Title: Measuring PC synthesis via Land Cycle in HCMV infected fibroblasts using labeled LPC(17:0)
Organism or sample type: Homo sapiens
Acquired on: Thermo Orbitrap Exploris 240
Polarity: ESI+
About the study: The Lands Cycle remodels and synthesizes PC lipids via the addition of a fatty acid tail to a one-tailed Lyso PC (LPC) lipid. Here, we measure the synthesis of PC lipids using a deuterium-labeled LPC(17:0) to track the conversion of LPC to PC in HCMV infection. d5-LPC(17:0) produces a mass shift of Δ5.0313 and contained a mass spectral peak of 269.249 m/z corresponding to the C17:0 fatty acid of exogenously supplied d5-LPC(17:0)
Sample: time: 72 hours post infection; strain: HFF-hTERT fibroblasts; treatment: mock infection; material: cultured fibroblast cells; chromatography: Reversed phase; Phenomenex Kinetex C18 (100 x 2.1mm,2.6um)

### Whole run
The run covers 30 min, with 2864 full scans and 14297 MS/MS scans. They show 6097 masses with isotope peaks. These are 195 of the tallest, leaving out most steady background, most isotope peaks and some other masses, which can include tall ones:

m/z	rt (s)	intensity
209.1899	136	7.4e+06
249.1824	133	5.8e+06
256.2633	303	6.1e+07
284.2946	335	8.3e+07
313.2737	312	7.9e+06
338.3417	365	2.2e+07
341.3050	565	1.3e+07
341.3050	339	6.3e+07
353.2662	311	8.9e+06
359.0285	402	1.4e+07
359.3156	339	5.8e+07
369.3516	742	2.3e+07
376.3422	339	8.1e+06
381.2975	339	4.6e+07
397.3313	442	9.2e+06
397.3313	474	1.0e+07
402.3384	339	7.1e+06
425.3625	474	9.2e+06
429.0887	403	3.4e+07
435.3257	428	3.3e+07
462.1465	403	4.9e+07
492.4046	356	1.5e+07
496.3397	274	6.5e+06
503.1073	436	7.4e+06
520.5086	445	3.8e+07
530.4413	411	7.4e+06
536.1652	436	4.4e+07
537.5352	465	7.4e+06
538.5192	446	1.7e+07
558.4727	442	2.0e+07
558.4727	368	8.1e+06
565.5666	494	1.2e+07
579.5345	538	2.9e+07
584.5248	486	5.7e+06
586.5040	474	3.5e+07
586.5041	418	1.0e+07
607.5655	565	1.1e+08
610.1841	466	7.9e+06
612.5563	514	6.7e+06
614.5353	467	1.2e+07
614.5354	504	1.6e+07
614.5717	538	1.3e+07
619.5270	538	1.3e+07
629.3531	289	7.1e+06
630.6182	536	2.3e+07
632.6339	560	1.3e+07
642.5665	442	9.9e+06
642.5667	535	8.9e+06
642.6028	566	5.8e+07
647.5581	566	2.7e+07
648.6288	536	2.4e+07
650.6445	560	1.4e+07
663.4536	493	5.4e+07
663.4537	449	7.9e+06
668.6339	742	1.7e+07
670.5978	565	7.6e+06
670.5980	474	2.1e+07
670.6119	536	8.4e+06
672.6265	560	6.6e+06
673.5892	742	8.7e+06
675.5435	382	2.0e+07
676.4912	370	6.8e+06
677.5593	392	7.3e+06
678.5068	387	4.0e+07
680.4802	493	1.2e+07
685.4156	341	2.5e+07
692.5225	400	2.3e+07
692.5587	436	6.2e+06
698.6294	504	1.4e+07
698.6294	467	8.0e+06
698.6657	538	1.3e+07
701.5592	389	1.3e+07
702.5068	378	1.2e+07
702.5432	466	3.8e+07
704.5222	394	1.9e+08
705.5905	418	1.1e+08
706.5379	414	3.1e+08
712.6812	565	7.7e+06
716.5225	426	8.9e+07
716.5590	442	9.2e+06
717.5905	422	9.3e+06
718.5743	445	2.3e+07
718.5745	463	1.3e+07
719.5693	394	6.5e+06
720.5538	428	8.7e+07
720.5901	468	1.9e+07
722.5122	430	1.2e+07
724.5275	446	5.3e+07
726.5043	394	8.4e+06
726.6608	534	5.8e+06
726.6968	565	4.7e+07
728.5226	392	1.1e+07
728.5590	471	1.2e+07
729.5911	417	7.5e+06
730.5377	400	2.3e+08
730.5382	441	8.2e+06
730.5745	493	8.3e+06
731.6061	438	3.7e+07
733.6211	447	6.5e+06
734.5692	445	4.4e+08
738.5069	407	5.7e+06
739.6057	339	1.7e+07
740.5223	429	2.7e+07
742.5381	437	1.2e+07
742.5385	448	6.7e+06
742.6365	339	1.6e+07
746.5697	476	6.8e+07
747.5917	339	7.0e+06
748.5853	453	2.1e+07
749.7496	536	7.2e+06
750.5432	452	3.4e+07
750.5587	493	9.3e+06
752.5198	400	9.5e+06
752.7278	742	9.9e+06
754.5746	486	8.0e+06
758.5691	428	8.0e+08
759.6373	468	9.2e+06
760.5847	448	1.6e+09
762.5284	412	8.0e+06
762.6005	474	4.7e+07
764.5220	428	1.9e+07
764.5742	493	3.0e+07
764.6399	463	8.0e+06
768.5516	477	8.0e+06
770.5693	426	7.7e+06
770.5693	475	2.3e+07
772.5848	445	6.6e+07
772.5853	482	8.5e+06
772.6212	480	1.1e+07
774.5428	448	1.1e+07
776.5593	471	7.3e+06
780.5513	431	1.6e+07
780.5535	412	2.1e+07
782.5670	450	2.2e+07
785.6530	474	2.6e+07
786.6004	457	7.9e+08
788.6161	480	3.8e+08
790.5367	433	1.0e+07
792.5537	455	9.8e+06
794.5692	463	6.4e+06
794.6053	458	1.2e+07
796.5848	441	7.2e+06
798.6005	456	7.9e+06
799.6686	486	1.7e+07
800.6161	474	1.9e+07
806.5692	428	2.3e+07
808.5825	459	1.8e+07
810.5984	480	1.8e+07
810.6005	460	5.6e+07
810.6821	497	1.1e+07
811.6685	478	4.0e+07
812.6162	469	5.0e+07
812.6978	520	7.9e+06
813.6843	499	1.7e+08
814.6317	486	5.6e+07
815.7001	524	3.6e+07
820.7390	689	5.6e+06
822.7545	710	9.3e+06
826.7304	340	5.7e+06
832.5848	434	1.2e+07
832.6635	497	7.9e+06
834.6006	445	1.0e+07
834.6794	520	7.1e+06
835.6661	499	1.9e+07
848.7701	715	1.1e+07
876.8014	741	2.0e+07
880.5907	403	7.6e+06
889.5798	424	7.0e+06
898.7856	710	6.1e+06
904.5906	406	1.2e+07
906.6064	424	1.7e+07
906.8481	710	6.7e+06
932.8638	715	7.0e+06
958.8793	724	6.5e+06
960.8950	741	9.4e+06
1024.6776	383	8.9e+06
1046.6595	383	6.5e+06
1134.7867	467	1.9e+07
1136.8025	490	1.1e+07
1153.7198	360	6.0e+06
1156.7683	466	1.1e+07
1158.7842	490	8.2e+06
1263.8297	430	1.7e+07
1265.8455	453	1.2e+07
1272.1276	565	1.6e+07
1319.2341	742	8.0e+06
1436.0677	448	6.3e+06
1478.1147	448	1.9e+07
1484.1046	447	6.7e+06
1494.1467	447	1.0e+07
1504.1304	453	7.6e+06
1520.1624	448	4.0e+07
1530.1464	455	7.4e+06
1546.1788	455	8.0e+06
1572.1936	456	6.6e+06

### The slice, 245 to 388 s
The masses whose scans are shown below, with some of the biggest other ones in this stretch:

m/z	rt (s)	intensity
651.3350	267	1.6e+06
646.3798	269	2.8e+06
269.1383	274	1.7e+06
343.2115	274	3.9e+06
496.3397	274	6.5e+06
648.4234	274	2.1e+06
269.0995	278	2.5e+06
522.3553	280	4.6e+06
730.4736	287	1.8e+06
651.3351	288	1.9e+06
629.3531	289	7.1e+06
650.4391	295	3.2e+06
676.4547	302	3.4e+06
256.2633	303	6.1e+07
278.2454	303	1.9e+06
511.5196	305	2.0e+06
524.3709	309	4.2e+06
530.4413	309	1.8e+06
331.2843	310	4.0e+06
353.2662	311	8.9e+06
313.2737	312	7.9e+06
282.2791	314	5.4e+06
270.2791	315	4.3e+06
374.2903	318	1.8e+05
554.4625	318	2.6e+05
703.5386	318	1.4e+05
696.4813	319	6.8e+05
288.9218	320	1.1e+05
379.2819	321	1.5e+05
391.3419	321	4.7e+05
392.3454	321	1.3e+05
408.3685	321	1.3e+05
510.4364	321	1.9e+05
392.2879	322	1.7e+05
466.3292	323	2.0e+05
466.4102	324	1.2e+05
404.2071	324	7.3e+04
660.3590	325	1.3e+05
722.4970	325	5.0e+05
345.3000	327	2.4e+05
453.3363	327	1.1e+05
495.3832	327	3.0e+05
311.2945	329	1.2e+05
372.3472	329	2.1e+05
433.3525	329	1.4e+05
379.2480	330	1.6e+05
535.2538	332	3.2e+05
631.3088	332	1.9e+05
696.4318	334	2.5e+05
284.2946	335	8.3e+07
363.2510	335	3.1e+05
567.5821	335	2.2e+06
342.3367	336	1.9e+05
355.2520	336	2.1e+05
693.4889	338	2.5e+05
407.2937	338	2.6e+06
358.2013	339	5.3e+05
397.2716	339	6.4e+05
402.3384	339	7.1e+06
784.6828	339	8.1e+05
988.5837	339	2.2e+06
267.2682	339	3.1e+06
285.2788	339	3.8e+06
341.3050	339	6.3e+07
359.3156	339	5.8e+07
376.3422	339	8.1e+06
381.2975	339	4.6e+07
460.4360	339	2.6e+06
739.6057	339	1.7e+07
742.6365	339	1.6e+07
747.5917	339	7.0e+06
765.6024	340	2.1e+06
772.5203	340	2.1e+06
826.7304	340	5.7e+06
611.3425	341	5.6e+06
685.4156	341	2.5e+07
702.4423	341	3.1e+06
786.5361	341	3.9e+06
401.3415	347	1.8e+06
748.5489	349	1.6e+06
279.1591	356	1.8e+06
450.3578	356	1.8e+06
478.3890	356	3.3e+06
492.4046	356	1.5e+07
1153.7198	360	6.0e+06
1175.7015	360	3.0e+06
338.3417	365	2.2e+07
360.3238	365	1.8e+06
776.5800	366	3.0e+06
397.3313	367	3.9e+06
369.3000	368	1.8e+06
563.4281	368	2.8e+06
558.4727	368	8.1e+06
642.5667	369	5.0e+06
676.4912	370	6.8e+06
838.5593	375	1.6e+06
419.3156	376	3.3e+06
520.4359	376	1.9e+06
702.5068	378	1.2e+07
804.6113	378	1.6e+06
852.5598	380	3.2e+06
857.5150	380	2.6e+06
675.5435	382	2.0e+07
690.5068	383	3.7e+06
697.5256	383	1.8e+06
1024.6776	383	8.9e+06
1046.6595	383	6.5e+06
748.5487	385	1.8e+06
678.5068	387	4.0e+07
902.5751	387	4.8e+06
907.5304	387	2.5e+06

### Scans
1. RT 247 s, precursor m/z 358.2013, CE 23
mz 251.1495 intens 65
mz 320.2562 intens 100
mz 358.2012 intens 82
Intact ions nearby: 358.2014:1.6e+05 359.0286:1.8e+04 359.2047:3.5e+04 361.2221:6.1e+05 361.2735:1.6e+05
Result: Ion formula probably C21H28NO4+. A better scan would help confirm this.

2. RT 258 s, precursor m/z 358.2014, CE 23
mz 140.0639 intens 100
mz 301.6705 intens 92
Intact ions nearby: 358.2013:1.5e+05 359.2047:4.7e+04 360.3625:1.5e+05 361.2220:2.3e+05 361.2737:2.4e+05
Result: Ion formula probably C21H28NO4+. A better scan would help confirm this.

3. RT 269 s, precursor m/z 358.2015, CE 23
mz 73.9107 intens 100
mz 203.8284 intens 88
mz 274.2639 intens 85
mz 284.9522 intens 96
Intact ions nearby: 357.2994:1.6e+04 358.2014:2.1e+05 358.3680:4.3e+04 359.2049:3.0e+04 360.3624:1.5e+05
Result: Ion formula probably C21H28NO4+. A better scan would help confirm this.

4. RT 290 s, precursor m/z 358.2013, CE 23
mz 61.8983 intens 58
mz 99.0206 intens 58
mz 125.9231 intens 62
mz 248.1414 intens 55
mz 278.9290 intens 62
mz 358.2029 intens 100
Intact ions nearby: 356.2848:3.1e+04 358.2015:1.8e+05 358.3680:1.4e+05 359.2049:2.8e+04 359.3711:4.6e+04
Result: Ion formula probably C21H28NO4+. A better scan would help confirm this.

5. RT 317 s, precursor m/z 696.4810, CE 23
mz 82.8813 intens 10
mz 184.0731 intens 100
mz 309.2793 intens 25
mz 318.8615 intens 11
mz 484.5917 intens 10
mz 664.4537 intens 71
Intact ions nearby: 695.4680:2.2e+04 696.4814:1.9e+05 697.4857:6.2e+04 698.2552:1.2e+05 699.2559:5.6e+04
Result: Ion formula probably C35H71NO10P+. Another ion of the same compound would help confirm this.
Peaks:
  m/z 184.0731 C5H15NO4P+
  m/z 309.2793 C20H37O2+
  m/z 664.4537 C34H67NO9P+

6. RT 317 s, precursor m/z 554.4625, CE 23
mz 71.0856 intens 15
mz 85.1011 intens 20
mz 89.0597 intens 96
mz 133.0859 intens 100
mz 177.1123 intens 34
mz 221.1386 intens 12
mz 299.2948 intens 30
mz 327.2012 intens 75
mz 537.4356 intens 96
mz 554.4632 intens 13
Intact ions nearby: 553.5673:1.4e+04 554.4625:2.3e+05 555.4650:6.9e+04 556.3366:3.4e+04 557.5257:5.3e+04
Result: Tentatively CCCCCCCCCCCCCCCOCCOCCOCCOCCOCCOCCOCCO or a related isomer (C29H60O8, [M+NH4]+).
Peaks:
  m/z 71.0856 C5H11+
  m/z 85.1011 C6H13+
  m/z 299.2948 C19H39O2+
  m/z 327.2012 C14H31O8+
  m/z 537.4356 C29H61O8+
  m/z 554.4632 C29H64NO8+ (precursor)

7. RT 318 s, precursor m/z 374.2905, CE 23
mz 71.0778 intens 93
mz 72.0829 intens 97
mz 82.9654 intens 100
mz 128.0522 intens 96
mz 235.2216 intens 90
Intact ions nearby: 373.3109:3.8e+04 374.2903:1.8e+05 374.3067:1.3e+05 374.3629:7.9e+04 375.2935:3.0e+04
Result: Ion formula probably C20H40NO5+. A better scan would help confirm this. The spectrum may be mixed.

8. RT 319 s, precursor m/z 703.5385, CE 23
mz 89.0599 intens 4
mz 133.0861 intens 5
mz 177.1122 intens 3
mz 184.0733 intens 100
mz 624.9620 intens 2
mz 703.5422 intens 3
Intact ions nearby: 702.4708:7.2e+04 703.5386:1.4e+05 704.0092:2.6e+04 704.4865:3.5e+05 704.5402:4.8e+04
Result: A weak lead: SM 33:2;O3, C38H75N2O7P, [M+H]+.
Peaks:
  m/z 184.0733 C5H15NO4P+
  m/z 703.5422 C38H76N2O7P+ (precursor)

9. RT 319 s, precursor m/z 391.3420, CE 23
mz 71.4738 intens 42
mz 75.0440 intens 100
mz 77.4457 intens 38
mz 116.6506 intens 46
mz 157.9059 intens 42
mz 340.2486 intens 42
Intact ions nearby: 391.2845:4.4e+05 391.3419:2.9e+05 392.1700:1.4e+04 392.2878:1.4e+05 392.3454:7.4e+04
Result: The ion is C22H47O5+. A better scan would help confirm this. Some main peaks are unassigned, so the spectrum may be mixed. The spectrum may be mixed.

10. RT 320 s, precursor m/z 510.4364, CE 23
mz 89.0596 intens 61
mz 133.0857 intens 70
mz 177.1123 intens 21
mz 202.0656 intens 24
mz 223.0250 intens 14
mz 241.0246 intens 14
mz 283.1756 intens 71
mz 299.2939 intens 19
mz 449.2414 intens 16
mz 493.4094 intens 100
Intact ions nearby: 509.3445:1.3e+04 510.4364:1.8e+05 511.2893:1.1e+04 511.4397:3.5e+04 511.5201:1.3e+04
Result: Ion C27H60NO7+, likely [M+NH4]+ of C27H56O7; structure open. Likely class: Organooxygen compounds.
Structure candidates for C27H56O7 [M+NH4]+, most likely first:
  CCCCCCCCCCCCCCCOCCOCCOCCOCCOCCOCCO (0.51)
  something else (0.49)
Peaks:
  m/z 283.1756 C12H27O7+
  m/z 493.4094 C27H57O7+

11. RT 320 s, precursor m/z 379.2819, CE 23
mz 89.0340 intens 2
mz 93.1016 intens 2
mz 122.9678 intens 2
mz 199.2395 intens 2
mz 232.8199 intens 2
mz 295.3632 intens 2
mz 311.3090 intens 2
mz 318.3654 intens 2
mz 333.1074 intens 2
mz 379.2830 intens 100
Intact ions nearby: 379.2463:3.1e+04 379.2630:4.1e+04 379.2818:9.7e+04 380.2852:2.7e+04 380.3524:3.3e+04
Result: Ion formula probably C21H40NaO4+. Another ion of the same compound would help confirm this.

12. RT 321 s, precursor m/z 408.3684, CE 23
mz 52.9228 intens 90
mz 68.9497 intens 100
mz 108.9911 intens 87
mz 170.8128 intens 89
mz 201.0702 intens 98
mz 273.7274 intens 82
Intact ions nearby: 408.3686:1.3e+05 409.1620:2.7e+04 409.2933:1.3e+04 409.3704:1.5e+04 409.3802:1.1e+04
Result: Ion formula probably C22H50NO5+. Another ion of the same compound would help confirm this. Some main peaks are unassigned, so the spectrum may be mixed.

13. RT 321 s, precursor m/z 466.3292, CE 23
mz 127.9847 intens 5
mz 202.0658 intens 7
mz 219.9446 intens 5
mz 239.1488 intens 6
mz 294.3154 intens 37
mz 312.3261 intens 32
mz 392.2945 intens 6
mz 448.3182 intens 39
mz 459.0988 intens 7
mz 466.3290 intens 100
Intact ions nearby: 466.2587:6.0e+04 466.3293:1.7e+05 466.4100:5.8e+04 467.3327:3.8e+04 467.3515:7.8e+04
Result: Ion C23H49NO6P+, likely [M+H]+ of C23H48NO6P; structure open.
Peaks:
  m/z 294.3154 C20H40N+
  m/z 312.3261 C20H42NO+
  m/z 448.3182 C23H47NO5P+
  m/z 466.3290 C23H49NO6P+ (precursor)

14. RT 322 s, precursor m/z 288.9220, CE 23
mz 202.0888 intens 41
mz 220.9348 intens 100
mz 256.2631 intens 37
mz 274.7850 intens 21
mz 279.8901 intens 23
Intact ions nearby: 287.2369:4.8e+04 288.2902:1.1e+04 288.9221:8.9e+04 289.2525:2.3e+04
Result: Likely inorganic or metal-containing ion.

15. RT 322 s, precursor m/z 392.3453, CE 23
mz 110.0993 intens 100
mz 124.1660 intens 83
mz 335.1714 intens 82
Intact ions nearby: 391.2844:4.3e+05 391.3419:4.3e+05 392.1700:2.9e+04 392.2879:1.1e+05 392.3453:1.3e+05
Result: Ion formula probably C22H47O5+. What was isolated is the M+1 isotope of that ion. The spectrum may be mixed.

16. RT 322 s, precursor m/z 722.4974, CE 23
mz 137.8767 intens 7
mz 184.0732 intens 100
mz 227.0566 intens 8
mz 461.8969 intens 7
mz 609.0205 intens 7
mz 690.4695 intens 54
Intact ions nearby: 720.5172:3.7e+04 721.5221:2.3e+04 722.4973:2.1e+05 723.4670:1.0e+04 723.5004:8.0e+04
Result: Ion formula probably C37H73NO10P+. A better scan would help confirm this.
Peaks:
  m/z 184.0732 C5H15NO4P+
  m/z 690.4695 C36H69NO9P+

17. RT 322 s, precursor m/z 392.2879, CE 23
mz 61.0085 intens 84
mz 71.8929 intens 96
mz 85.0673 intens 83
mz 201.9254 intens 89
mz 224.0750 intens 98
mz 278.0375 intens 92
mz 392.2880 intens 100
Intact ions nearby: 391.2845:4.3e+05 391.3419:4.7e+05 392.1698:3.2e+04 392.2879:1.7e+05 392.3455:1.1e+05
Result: Ion formula probably C24H39O4+. What was isolated is the M+1 isotope of that ion.

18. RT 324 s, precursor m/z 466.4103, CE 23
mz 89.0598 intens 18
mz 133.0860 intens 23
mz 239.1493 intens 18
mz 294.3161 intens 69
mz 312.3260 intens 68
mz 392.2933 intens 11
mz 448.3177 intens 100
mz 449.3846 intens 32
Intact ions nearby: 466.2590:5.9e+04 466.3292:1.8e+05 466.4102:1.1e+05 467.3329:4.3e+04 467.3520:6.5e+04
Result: Ion formula probably C25H56NO6+. The spectrum may be mixed.

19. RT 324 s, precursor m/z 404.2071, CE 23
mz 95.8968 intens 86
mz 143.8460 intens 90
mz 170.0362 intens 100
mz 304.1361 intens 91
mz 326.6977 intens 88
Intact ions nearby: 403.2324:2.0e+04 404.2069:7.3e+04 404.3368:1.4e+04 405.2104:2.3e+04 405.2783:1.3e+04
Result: Ion formula probably C22H30NO6+. A better scan would help confirm this. Some main peaks are unassigned, so the spectrum may be mixed.

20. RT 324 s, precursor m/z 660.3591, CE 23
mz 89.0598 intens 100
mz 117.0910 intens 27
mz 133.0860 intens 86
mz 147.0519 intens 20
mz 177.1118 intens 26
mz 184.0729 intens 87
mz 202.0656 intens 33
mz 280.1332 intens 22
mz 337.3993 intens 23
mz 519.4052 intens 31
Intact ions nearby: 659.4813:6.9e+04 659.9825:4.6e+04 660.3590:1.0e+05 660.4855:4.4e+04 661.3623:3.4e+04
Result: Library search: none. Candidate ion formulas, none certain: C32H54NO13+ 0.84. If right, neutral C32H50O13, [M+NH4]+. If C32H54NO13+: assigned product ions: 280.1332 C18H18NO2+, 202.0656 C15H8N+, 177.1118 C8H17O4+, 133.0860 C6H13O3+, 117.0910 C6H13O2+, 89.0598 C4H9O2+. The spectrum may be mixed.

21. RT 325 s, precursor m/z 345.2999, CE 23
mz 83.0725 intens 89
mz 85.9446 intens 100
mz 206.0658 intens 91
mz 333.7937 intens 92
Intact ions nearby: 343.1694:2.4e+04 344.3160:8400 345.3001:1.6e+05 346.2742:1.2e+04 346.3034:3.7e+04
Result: The ion is C20H41O4+. Another ion of the same compound would help confirm this. Some main peaks are unassigned, so the spectrum may be mixed.

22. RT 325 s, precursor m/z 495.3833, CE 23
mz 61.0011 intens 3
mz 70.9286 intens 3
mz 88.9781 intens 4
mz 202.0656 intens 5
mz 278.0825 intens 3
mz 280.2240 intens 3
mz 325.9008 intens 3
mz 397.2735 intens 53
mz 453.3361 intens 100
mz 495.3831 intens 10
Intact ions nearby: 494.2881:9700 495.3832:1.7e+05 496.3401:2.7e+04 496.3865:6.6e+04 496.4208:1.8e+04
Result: Ion formula probably C33H51O3+. A better scan would help confirm this.
Peaks:
  m/z 397.2735 C26H37O3+
  m/z 453.3361 C30H45O3+
  m/z 495.3831 C33H51O3+ (precursor)

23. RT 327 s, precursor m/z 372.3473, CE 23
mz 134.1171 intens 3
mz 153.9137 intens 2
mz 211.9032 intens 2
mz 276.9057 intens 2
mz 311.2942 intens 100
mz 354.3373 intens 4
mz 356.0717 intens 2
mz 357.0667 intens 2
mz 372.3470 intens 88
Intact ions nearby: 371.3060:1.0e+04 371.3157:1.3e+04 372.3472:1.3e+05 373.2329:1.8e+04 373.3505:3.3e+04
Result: The ion is C22H46NO3+.
Peaks:
  m/z 311.2942 C20H39O2+
  m/z 372.3470 C22H46NO3+ (precursor)

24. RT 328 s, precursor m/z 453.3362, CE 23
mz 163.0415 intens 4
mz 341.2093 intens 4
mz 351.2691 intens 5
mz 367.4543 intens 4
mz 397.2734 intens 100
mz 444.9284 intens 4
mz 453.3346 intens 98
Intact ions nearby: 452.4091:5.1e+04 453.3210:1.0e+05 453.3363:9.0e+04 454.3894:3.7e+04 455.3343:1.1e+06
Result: Elutes with scan 22, whose fragments include this mass, so it may be a piece broken off in the ion source. Without that clue: Ion formula probably C30H45O3+. The spectrum may be mixed.
Structure candidates for C30H44O3 [M+H]+, most likely first:
  2,4,6,8-tetratert-butyl-4-ethoxydibenzofuran-1-one, CCOC1(C(C)(C)C)C=C(C(C)(C)C)C(=O)c2c1oc1c(C(C)(C)C)cc(C(C)(C)C)cc21 (0.12)
  something else (0.88)
Peaks:
  m/z 351.2691 C25H35O+
  m/z 397.2734 C26H37O3+
  m/z 453.3346 C30H45O3+ (precursor)

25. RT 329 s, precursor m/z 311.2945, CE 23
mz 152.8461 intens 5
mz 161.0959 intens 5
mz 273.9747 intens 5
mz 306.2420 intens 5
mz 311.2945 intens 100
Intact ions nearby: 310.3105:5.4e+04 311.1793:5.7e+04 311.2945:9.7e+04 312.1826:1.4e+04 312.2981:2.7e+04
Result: Appears at about the same time as scan 23, whose fragments include this mass, so it may be a piece broken off in the ion source. From this scan alone: Ion formula probably C20H39O2+.

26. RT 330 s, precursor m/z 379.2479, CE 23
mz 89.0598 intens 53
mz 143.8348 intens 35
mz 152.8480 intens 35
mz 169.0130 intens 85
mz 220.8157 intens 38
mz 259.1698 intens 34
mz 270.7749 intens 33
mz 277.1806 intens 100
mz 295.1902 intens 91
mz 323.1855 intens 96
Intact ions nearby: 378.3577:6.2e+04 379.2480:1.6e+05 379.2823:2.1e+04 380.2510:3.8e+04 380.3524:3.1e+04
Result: Ion formula probably C22H35O5+.
Peaks:
  m/z 169.0130 C7H5O5+
  m/z 259.1698 C17H23O2+
  m/z 277.1806 C17H25O3+
  m/z 295.1902 C17H27O4+
  m/z 323.1855 C18H27O5+

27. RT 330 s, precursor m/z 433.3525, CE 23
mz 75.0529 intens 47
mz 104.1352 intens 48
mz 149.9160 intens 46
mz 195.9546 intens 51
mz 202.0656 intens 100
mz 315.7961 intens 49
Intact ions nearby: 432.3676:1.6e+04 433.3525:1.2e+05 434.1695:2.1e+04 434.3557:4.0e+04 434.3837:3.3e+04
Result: Ion formula probably C24H49O6+. Another ion of the same compound would help confirm this. Some main peaks are unassigned, so the spectrum may be mixed.

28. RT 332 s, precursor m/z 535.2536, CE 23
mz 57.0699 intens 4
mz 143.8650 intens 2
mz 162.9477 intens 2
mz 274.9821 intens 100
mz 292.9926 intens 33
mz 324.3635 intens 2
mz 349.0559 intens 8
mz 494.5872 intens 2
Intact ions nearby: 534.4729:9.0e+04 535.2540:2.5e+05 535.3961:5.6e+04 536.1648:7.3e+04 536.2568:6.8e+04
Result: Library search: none. Candidate ion formulas, none certain: C28H39O10+ 0.87. If right, neutral C28H38O10, [M+H]+. If C28H39O10+: assigned ions: 349.0559 C16H13O9+, 57.0699 C4H9+.

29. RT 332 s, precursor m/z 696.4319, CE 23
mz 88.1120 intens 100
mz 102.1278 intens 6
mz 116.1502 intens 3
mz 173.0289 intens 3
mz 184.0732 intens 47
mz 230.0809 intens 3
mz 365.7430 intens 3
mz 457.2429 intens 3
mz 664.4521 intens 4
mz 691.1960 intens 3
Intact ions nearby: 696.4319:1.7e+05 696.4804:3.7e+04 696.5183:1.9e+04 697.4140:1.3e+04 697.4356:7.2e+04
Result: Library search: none. Candidate ion formulas, none certain: C37H62NO11+ 0.84; C34H64N3NaO8P+ 0.10.

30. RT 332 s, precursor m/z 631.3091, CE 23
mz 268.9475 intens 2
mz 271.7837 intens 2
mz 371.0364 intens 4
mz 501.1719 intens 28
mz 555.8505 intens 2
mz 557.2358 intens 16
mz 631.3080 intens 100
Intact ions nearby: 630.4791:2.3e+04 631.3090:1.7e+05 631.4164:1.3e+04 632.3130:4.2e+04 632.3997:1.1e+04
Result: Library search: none. Formula: undetermined.

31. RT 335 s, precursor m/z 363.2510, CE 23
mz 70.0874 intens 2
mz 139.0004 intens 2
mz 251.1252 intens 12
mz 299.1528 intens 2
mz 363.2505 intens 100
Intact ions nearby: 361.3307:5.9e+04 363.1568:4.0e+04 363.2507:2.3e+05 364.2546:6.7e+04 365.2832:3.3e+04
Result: Ion formula probably C20H36NaO4+.
Peaks:
  m/z 139.0004 C4H4NaO4+
  m/z 251.1252 C12H20NaO4+
  m/z 363.2505 C20H36NaO4+ (precursor)

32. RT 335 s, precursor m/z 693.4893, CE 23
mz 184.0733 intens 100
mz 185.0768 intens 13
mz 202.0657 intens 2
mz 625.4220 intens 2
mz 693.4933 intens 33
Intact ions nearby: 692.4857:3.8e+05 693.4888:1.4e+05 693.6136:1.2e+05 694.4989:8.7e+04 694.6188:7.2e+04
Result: Ion formula probably C36H71NO9P+. What was isolated is the M+1 isotope of that ion. The spectrum may be mixed.

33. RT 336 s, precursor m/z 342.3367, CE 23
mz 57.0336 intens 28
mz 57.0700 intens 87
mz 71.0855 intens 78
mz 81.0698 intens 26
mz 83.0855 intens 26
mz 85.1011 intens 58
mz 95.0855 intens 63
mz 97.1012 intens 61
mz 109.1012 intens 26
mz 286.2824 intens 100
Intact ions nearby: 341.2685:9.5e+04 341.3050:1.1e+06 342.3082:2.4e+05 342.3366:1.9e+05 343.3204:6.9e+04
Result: Ion formula probably C21H44NO2+. The spectrum may be mixed.
Peaks:
  m/z 57.0336 C3H5O+
  m/z 57.0700 C4H9+
  m/z 71.0855 C5H11+
  m/z 81.0698 C6H9+
  m/z 83.0855 C6H11+
  m/z 85.1011 C6H13+
  m/z 95.0855 C7H11+
  m/z 97.1012 C7H13+
  m/z 109.1012 C8H13+

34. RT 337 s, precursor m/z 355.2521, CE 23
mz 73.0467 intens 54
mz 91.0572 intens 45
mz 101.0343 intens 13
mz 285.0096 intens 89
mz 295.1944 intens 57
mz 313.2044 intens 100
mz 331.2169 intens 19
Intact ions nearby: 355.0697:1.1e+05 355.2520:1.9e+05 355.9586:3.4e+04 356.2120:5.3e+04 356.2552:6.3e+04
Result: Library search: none. Formula: undetermined. Mass differences fit C3H6 to 313.2044.

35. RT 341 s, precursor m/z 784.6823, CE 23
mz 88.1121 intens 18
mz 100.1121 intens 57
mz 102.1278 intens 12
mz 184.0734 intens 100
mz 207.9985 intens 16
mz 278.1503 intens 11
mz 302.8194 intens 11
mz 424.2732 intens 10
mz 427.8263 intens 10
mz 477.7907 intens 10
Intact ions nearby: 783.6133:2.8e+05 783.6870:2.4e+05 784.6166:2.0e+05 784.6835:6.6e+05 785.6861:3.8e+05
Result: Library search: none. Formula: undetermined.

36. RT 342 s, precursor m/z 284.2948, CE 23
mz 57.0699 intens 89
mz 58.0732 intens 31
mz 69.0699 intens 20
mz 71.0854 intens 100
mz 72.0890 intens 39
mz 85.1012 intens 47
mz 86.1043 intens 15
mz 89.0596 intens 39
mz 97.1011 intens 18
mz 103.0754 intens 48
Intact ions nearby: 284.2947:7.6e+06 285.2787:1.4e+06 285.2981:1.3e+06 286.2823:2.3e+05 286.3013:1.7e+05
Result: The ion is C18H38NO+.
Peaks:
  m/z 57.0699 C4H9+
  m/z 69.0699 C5H9+
  m/z 71.0854 C5H11+
  m/z 85.1012 C6H13+
  m/z 97.1011 C7H13+

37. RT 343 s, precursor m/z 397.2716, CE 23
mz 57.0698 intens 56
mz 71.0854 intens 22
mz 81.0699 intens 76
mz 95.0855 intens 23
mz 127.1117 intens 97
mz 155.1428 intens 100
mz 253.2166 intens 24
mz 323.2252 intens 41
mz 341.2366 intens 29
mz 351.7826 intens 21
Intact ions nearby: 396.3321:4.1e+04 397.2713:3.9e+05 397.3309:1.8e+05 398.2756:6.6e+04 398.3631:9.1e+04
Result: Ion formula probably C21H42KO4+. Another ion of the same compound would help confirm this.
Peaks:
  m/z 57.0698 C4H9+
  m/z 71.0854 C5H11+
  m/z 81.0699 C6H9+
  m/z 95.0855 C7H11+
  m/z 127.1117 C8H15O+
  m/z 155.1428 C10H19O+
  m/z 253.2166 C16H29O2+

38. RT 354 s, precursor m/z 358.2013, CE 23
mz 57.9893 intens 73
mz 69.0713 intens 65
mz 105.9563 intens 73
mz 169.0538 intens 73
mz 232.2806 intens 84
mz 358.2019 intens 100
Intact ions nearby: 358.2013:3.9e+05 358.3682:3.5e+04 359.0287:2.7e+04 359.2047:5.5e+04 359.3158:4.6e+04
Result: Ion formula probably C21H28NO4+. A better scan would help confirm this.

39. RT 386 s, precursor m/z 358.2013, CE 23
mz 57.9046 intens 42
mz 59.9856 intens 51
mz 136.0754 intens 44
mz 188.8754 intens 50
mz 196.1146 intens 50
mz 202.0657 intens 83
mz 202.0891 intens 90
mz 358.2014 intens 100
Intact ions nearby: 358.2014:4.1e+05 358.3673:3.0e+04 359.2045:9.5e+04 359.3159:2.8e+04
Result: Ion formula probably C21H28NO4+. A better scan would help confirm this.

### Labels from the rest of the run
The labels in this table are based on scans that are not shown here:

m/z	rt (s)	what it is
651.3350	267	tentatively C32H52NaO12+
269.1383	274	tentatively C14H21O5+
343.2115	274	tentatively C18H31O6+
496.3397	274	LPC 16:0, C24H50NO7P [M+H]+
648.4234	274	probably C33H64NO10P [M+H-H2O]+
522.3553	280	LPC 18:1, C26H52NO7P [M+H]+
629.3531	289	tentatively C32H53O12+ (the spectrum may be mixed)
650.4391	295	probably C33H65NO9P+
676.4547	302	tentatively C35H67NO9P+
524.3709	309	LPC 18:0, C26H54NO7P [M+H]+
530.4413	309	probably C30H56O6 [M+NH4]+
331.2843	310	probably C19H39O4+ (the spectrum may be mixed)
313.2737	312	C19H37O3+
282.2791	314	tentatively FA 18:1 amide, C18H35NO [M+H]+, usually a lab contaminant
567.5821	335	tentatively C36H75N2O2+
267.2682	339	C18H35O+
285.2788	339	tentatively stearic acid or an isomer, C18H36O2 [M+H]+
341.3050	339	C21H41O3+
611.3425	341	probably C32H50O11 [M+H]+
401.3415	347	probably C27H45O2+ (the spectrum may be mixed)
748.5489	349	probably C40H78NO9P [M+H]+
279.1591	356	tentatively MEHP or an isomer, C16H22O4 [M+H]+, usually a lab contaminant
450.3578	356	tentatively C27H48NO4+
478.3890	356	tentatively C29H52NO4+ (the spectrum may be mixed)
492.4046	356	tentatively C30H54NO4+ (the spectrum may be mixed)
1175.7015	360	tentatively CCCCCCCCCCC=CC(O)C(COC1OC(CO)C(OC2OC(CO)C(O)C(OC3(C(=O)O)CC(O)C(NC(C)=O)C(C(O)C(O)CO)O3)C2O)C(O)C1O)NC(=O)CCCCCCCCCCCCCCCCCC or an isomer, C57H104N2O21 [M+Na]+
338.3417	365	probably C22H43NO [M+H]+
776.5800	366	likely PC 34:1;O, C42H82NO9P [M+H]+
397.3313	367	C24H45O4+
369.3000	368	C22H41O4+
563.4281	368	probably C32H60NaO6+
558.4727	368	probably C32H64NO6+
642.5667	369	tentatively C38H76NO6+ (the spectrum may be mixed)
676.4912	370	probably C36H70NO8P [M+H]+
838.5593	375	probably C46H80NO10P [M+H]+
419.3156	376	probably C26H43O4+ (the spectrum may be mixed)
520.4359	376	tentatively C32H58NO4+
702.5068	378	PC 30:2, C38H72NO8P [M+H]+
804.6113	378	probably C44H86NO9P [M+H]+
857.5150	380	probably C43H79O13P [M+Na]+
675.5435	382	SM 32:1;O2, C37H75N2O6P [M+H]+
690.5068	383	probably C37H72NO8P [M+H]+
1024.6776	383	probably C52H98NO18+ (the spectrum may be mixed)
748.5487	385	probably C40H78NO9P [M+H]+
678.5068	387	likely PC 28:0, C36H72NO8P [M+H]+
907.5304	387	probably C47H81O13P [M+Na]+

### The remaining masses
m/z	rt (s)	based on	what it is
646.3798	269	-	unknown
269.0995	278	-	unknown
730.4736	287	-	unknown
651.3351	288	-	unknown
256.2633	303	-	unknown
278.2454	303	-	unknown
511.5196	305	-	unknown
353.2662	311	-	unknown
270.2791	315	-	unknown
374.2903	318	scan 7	tentatively C20H40NO5+ (the spectrum may be mixed)
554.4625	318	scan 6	tentatively CCCCCCCCCCCCCCCOCCOCCOCCOCCOCCOCCOCCO or an isomer, C29H60O8 [M+NH4]+, usually a lab contaminant
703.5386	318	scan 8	tentatively SM 33:2;O3, C38H75N2O7P [M+H]+
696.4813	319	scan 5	tentatively C35H71NO10P+
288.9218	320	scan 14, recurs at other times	probably an inorganic or metal-containing ion (perhaps background, or a peak's tail)
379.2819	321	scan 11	tentatively C21H40NaO4+
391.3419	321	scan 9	probably C22H47O5+ (the spectrum may be mixed)
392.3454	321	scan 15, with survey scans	probably an isotope peak of 391.3419
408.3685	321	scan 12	tentatively C22H50NO5+ (the spectrum may be mixed)
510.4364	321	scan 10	probably C27H56O7 [M+NH4]+
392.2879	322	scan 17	perhaps an isotope peak of C24H39O4+
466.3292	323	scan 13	probably C23H48NO6P [M+H]+
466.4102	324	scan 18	tentatively C25H56NO6+ (the spectrum may be mixed)
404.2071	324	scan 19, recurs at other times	tentatively C22H30NO6+ (the spectrum may be mixed) (perhaps background, or a peak's tail)
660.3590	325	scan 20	unknown
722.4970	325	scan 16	tentatively C37H73NO10P+
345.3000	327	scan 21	probably C20H41O4+ (the spectrum may be mixed)
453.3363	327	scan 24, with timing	C30H45O3+, probably an in-source fragment of the molecule that gives 495.3832 (tentatively C33H51O3+)
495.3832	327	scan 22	tentatively C33H51O3+
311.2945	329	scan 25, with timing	C20H39O2+, probably an in-source fragment of the molecule that gives 372.3472 (C22H46NO3+)
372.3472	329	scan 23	C22H46NO3+
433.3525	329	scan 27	tentatively C24H49O6+ (the spectrum may be mixed)
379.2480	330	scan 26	tentatively C22H35O5+
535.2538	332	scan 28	unknown
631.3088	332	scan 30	unknown
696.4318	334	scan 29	unknown
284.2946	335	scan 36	C18H38NO+
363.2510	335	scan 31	tentatively C20H36NaO4+
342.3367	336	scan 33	tentatively C21H44NO2+ (the spectrum may be mixed)
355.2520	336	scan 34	unknown
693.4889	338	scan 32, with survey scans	probably an isotope peak of 692.4860
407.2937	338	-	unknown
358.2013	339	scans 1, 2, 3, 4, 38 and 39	tentatively C21H28NO4+
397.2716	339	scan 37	tentatively C21H42KO4+, which with 359.3156, 381.2975 and 376.3422 fits [M+K]+ of C21H42O4
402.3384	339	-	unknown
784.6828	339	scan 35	unknown
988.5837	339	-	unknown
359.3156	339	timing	probably [M+H]+ of the molecule that gives 397.2716 (tentatively C21H42O4)
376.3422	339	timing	probably [M+NH4]+ of the molecule that gives 397.2716 (tentatively C21H42O4)
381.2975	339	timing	probably [M+Na]+ of the molecule that gives 397.2716 (tentatively C21H42O4)
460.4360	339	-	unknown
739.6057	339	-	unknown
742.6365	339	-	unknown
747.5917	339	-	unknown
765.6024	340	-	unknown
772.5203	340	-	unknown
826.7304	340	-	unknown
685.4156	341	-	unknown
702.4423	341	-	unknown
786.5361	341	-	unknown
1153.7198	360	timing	probably [M+H]+ of the molecule that gives 1175.7015 (C57H104N2O21)
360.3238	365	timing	probably [M+Na]+ of the molecule that gives 338.3417 (C22H43NO)
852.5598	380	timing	probably [M+NH4]+ of the molecule that gives 857.5150 (C43H79O13P)
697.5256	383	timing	probably [M+Na]+ of the molecule that gives 675.5435 (SM 32:1;O2)
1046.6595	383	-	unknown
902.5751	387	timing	probably [M+NH4]+ of the molecule that gives 907.5304 (C47H81O13P)

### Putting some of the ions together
- At 339 s, 4 masses probably come from one molecule, C21H42O4: 397.2716 [M+K]+, 359.3156 [M+H]+, 381.2975 [M+Na]+ and 376.3422 [M+NH4]+.
- At 360 s, 2 masses probably come from one molecule, tentatively CCCCCCCCCCC=CC(O)C(COC1OC(CO)C(OC2OC(CO)C(O)C(OC3(C(=O)O)CC(O)C(NC(C)=O)C(C(O)C(O)CO)O3)C2O)C(O)C1O)NC(=O)CCCCCCCCCCCCCCCCCC or an isomer (C57H104N2O21): 1175.7015 [M+Na]+ and 1153.7198 [M+H]+.
- At 365 s, 2 masses probably come from one molecule, C22H43NO: 338.3417 [M+H]+ and 360.3238 [M+Na]+.
- At 380 s, 2 masses probably come from one molecule, C43H79O13P: 857.5150 [M+Na]+ and 852.5598 [M+NH4]+.
- At 382 s, 2 masses probably come from one molecule, SM 32:1;O2 (C37H75N2O6P): 675.5435 [M+H]+ and 697.5256 [M+Na]+.
- At 387 s, 2 masses probably come from one molecule, C47H81O13P: 907.5304 [M+Na]+ and 902.5751 [M+NH4]+.